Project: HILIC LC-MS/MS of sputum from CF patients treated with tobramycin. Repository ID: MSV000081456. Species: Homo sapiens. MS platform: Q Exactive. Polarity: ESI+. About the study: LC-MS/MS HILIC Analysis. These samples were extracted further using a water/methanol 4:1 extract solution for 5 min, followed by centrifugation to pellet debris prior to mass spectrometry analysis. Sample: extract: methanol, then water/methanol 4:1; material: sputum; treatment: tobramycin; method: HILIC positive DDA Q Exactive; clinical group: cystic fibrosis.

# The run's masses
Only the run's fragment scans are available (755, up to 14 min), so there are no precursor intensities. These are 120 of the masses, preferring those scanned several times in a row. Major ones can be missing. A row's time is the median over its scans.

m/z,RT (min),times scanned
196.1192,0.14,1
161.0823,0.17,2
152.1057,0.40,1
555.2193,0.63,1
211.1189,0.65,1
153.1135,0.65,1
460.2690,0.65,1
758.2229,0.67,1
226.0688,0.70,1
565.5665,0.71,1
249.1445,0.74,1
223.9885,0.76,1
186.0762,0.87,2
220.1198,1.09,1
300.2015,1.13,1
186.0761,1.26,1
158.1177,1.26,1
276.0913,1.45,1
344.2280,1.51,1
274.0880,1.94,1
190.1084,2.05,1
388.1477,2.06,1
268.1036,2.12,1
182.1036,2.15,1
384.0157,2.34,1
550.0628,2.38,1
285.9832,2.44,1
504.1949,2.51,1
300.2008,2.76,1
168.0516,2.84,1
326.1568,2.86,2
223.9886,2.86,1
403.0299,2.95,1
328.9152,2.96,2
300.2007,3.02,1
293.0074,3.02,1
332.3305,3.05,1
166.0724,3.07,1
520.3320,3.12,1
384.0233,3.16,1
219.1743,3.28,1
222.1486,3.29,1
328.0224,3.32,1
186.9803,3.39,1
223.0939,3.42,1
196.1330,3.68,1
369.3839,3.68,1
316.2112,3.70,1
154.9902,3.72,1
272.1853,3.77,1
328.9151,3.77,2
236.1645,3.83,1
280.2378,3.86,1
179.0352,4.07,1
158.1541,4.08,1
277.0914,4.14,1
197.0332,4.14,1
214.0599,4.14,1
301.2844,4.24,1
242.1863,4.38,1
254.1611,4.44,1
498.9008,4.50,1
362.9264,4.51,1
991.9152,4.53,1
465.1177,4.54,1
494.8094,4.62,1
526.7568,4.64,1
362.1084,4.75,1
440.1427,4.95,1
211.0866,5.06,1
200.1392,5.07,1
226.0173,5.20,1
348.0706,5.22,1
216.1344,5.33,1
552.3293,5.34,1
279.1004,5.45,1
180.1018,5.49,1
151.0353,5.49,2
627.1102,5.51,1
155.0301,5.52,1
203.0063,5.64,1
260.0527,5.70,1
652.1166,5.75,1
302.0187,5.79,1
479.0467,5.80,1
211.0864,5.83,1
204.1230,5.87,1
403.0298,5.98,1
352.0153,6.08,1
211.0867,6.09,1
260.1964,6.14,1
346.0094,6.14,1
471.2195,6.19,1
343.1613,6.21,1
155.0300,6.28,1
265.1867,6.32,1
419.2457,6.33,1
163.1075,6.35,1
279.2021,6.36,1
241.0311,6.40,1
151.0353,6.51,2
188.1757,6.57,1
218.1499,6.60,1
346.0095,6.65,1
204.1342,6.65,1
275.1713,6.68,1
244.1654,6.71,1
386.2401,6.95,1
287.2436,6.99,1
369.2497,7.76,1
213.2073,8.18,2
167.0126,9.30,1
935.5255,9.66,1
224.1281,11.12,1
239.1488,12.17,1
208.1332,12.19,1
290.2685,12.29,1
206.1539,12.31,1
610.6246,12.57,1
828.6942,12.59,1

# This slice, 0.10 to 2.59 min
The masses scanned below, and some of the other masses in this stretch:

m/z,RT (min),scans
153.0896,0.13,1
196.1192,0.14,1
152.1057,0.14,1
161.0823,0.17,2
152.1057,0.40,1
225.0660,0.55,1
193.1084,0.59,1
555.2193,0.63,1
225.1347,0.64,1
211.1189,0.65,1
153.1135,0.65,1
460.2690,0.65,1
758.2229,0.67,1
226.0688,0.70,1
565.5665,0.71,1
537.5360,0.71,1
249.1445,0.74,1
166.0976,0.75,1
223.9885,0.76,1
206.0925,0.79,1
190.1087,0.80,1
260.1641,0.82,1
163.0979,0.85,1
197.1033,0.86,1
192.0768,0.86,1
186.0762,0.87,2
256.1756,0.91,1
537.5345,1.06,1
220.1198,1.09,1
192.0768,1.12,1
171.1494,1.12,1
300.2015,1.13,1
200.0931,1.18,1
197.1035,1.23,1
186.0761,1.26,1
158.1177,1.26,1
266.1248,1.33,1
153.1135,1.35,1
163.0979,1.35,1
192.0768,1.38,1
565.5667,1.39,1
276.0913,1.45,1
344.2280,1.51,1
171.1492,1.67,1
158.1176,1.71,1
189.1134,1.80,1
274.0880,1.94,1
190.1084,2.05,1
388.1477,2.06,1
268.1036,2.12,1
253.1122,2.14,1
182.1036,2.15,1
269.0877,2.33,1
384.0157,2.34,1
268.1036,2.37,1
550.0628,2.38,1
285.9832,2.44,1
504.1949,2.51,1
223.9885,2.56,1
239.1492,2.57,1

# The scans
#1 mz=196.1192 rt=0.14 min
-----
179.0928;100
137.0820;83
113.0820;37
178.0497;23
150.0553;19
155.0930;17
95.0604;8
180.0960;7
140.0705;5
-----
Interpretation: Fragments: 179.0928 C8H11N4O+, 137.0820 C6H9N4+. Ion C8H14N5O+, likely [M+H]+ of C8H13N5O; structure open.

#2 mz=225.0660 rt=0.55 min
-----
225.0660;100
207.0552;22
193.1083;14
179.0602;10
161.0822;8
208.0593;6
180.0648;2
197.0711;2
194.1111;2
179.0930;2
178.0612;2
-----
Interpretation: Mass differences fit H2O to 207.0552, CH2O2 to 179.0602. Peaks explained: 207.0552 C13H7N2O+, 197.0711 C12H9N2O+, 179.0602 C12H7N2+. Likely phenazine-1-carboxylic acid, O=C(O)c1cccc2nc3ccccc3nc12 (C13H8N2O2, [M+H]+).
Chance of each structure for C13H8N2O2 [M+H]+:
- phenazine-1-carboxylic acid, O=C(O)c1cccc2nc3ccccc3nc12, p=0.72
- something else, p=0.28

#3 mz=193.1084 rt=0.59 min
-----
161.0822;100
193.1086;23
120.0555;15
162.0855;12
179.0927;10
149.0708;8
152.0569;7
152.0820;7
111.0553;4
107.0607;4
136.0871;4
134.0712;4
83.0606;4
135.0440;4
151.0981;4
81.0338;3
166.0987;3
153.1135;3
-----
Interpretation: Fragment formulas: 179.0927 C8H11N4O+, 161.0822 C8H9N4+, 149.0708 C8H9N2O+, 120.0555 C6H6N3+. The ion is C9H13N4O+.

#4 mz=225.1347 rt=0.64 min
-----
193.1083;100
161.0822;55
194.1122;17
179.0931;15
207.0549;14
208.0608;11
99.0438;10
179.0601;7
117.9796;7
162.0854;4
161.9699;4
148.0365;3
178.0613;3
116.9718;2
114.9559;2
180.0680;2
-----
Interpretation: Mass differences fit CH4O to 193.1083, C2H6O to 179.0931. Ion formula probably C10H17N4O2+. The call may need more than this one scan.
Chance of each structure for C10H16N4O2 [M+H]+:
- COC(CNc1c(C#N)c(C)nn1C)OC, p=0.40
- something else, p=0.60

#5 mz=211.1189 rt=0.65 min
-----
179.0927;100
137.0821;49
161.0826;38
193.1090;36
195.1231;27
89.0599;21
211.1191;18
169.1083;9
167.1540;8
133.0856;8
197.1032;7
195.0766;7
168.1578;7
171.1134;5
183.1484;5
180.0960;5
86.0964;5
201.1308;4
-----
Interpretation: Fragments: 179.0927 C8H11N4O+, 161.0826 C8H9N4+, 137.0821 C6H9N4+. Ion C9H15N4O2+, likely [M+H]+ of C9H14N4O2; structure open.

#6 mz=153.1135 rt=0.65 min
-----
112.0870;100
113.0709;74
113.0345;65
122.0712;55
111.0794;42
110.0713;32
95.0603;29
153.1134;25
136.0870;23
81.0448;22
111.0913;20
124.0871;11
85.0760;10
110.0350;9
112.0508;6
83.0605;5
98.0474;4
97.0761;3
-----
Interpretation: Fragments: 136.0870 C7H10N3+, 122.0712 C6H8N3+, 112.0870 C5H10N3+, 110.0713 C5H8N3+, 95.0603 C5H7N2+, 81.0448 C4H5N2+. The ion is C7H13N4+.

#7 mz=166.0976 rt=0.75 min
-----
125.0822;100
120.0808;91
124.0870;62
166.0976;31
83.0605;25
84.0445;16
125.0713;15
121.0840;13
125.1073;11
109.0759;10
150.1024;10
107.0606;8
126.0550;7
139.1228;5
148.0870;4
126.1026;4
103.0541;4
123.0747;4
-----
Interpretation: Mass differences fit C2H2O to 124.0870. Fragments: 124.0870 C6H10N3+, 83.0605 C4H7N2+. Ion C8H12N3O+, likely [M+H]+ of C8H11N3O; structure open.

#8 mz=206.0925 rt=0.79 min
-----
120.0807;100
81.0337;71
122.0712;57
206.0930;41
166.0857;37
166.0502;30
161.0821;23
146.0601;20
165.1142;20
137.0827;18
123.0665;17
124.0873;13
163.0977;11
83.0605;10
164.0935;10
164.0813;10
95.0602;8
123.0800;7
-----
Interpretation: Assigned ions: 166.0857 C9H12NO2+, 122.0712 C6H8N3+, 120.0807 C8H10N+, 81.0337 C5H5O+. Ion C10H12N3O2+, likely [M+H]+ of C10H11N3O2; structure open.

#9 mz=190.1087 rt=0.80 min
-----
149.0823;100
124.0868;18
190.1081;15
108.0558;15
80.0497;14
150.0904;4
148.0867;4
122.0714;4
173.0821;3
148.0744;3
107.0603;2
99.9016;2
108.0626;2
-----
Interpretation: Peaks explained: 149.0823 C7H9N4+, 124.0868 C6H10N3+, 108.0558 C5H6N3+, 80.0497 C5H6N+. The ion is C9H12N5+.

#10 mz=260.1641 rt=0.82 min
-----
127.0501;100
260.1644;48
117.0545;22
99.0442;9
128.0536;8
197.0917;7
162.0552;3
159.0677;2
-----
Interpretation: Low-mass fragments fit 99.0442 C5H7O2+. Formula: undetermined. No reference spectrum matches.

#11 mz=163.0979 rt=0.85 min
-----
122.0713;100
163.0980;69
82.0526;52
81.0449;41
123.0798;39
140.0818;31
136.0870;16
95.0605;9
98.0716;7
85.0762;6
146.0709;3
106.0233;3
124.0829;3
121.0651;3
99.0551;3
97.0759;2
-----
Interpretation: Peaks explained: 122.0713 C6H8N3+, 81.0449 C4H5N2+. The ion is C8H11N4+.

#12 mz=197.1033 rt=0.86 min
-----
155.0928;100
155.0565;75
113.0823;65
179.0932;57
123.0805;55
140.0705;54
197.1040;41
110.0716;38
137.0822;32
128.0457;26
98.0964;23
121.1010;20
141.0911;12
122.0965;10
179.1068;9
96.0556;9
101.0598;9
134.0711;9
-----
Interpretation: Assigned ions: 179.0932 C8H11N4O+, 155.0928 C6H11N4O+, 155.0565 C5H7N4O2+, 140.0705 C7H10NO2+, 113.0823 C4H9N4+, 110.0716 C5H8N3+. Ion C8H13N4O2+, likely [M+H]+ of C8H12N4O2; structure open.

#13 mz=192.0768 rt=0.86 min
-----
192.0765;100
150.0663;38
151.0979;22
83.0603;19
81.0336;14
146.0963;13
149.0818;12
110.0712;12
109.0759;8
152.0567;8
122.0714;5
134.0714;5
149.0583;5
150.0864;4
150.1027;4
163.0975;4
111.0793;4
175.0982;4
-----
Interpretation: Mass differences fit C2H2O to 150.0663. Assigned product ions: 150.0663 C7H8N3O+, 110.0712 C5H8N3+, 83.0603 C4H7N2+, 81.0336 C5H5O+. Ion formula probably C9H10N3O2+.

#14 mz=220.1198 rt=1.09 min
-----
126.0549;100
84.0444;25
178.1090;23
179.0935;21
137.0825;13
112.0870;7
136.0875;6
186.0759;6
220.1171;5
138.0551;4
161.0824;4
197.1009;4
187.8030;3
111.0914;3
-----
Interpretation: Mass differences fit C2H2O to 178.1090. Ion formula probably C10H14N5O+. This ion alone may not settle the call.

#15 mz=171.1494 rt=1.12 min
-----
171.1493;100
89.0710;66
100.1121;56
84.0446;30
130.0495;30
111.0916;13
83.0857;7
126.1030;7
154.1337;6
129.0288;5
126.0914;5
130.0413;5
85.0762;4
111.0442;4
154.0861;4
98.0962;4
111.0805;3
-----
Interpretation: Peaks explained: 126.0914 C7H12NO+, 111.0916 C6H11N2+, 100.1121 C6H14N+, 89.0710 C3H9N2O+, 84.0446 C4H6NO+, 83.0857 C6H11+. Ion C9H19N2O+, likely [M+H]+ of C9H18N2O; structure open.

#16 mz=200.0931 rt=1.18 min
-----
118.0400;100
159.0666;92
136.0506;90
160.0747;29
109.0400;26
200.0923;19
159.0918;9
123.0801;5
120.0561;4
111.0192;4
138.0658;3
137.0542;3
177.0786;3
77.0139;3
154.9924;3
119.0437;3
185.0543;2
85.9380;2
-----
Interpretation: Ion formula probably C10H10N5+. The call may need more than this one scan.

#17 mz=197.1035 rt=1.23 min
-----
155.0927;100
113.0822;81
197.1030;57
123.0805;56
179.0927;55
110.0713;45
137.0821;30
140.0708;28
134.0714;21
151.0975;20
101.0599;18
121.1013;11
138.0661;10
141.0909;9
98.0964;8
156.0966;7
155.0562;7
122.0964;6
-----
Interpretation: Fragments: 179.0927 C8H11N4O+, 155.0927 C6H11N4O+, 113.0822 C4H9N4+, 110.0713 C5H8N3+. Ion C8H13N4O2+, likely [M+H]+ of C8H12N4O2; structure open.

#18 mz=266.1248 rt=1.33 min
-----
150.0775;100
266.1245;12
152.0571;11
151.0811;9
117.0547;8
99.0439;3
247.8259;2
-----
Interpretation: Fragments: 152.0571 C5H6N5O+, 150.0775 C6H8N5+, 117.0547 C5H9O3+. Ion C11H16N5O3+, likely [M+H]+ of C11H15N5O3; structure open.

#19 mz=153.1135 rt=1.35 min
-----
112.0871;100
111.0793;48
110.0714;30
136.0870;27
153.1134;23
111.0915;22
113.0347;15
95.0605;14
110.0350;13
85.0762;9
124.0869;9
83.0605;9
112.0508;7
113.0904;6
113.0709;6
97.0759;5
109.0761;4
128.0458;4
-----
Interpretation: Fragment formulas: 136.0870 C7H10N3+, 112.0871 C5H10N3+, 111.0915 C6H11N2+, 110.0714 C5H8N3+, 95.0605 C5H7N2+, 85.0762 C4H9N2+. The ion is C7H13N4+.

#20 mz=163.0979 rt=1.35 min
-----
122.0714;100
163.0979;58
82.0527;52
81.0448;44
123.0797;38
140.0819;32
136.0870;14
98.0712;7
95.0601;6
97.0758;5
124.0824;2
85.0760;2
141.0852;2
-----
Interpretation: Assigned product ions: 136.0870 C7H10N3+, 122.0714 C6H8N3+, 81.0448 C4H5N2+. The ion is C8H11N4+.

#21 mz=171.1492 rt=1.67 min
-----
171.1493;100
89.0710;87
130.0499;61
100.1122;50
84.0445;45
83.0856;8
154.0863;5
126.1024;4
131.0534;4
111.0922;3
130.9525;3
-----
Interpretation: Fragment formulas: 100.1122 C6H14N+, 89.0710 C3H9N2O+. Ion C9H19N2O+, likely [M+H]+ of C9H18N2O; structure open.

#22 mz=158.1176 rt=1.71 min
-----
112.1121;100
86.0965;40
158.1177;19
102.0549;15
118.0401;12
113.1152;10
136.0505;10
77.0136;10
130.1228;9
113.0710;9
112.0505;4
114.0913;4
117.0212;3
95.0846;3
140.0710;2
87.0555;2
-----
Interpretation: Mass differences fit CH2O2 to 112.1121, C4H8 to 102.0549. Peaks explained: 112.1121 C7H14N+, 86.0965 C5H12N+. Ion C8H16NO2+, likely [M+H]+ of C8H15NO2; structure open. Likely class: Carboxylic acids and derivatives.

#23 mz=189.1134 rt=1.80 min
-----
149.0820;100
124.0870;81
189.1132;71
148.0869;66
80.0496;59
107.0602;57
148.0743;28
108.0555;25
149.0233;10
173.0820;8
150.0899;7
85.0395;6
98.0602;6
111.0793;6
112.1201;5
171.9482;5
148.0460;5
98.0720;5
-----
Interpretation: Ion formula probably C10H13N4+. May be an in-source fragment.

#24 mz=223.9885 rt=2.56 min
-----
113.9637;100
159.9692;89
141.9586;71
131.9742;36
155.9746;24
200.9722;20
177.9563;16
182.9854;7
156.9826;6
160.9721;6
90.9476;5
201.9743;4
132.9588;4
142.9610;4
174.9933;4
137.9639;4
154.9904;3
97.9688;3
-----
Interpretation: Likely inorganic or metal-containing ion.

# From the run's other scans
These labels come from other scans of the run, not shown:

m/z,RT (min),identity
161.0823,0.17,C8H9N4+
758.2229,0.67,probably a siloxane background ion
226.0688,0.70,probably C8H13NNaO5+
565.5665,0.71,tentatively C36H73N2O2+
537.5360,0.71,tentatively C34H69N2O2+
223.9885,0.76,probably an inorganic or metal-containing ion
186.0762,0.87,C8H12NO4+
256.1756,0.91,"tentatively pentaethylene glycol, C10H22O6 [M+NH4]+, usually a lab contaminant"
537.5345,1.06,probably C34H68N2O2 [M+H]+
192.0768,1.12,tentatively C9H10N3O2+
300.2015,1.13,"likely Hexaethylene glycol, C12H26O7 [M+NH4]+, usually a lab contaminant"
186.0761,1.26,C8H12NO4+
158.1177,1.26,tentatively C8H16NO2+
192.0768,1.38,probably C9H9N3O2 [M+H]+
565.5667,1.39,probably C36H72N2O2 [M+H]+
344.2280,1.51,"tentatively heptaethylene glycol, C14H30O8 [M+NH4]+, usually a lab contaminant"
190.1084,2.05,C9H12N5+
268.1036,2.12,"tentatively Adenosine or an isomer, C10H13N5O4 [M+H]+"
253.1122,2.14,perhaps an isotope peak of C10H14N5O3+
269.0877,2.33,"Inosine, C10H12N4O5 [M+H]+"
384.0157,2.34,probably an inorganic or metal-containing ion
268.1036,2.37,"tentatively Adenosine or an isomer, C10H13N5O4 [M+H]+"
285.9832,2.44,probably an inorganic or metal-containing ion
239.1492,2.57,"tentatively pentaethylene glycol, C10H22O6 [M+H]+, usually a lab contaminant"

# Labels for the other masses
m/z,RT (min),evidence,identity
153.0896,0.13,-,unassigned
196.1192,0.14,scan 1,probably C8H13N5O [M+H]+
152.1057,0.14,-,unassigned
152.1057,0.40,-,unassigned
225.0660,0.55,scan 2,"likely phenazine-1-carboxylic acid, C13H8N2O2 [M+H]+"
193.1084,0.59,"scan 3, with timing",probably [M+H-H2O]+ of the molecule that gives 211.1189 (C9H14N4O2)
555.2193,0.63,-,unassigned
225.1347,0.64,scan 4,tentatively C10H17N4O2+
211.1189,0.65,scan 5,probably C9H14N4O2 [M+H]+
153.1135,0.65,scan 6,C7H13N4+
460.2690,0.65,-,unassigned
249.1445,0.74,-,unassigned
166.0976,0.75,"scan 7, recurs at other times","probably C8H11N3O [M+H]+ (perhaps background, or a peak's tail)"
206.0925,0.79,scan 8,probably C10H11N3O2 [M+H]+
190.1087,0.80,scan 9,C9H12N5+
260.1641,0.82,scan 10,unassigned
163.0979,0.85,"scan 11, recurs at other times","C8H11N4+ (perhaps background, or a peak's tail)"
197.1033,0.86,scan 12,probably C8H12N4O2 [M+H]+
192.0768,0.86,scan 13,tentatively C9H10N3O2+
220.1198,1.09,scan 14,tentatively C10H14N5O+
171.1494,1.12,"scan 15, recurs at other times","probably C9H18N2O [M+H]+ (perhaps background, or a peak's tail)"
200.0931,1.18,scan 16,tentatively C10H10N5+
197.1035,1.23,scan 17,probably C8H12N4O2 [M+H]+
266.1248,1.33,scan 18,probably C11H15N5O3 [M+H]+
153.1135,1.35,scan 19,C7H13N4+
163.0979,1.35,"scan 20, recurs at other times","C8H11N4+ (perhaps background, or a peak's tail)"
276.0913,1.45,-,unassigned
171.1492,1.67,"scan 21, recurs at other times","probably C9H18N2O [M+H]+ (perhaps background, or a peak's tail)"
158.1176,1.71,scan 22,probably C8H15NO2 [M+H]+
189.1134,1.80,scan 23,tentatively C10H13N4+
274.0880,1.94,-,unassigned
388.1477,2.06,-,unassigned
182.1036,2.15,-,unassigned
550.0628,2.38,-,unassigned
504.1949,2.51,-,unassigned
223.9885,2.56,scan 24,probably an inorganic or metal-containing ion

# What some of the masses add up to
- At 0.65 min, 2 masses probably come from one molecule, C9H14N4O2: 211.1189 [M+H]+ and 193.1084 [M+H-H2O]+.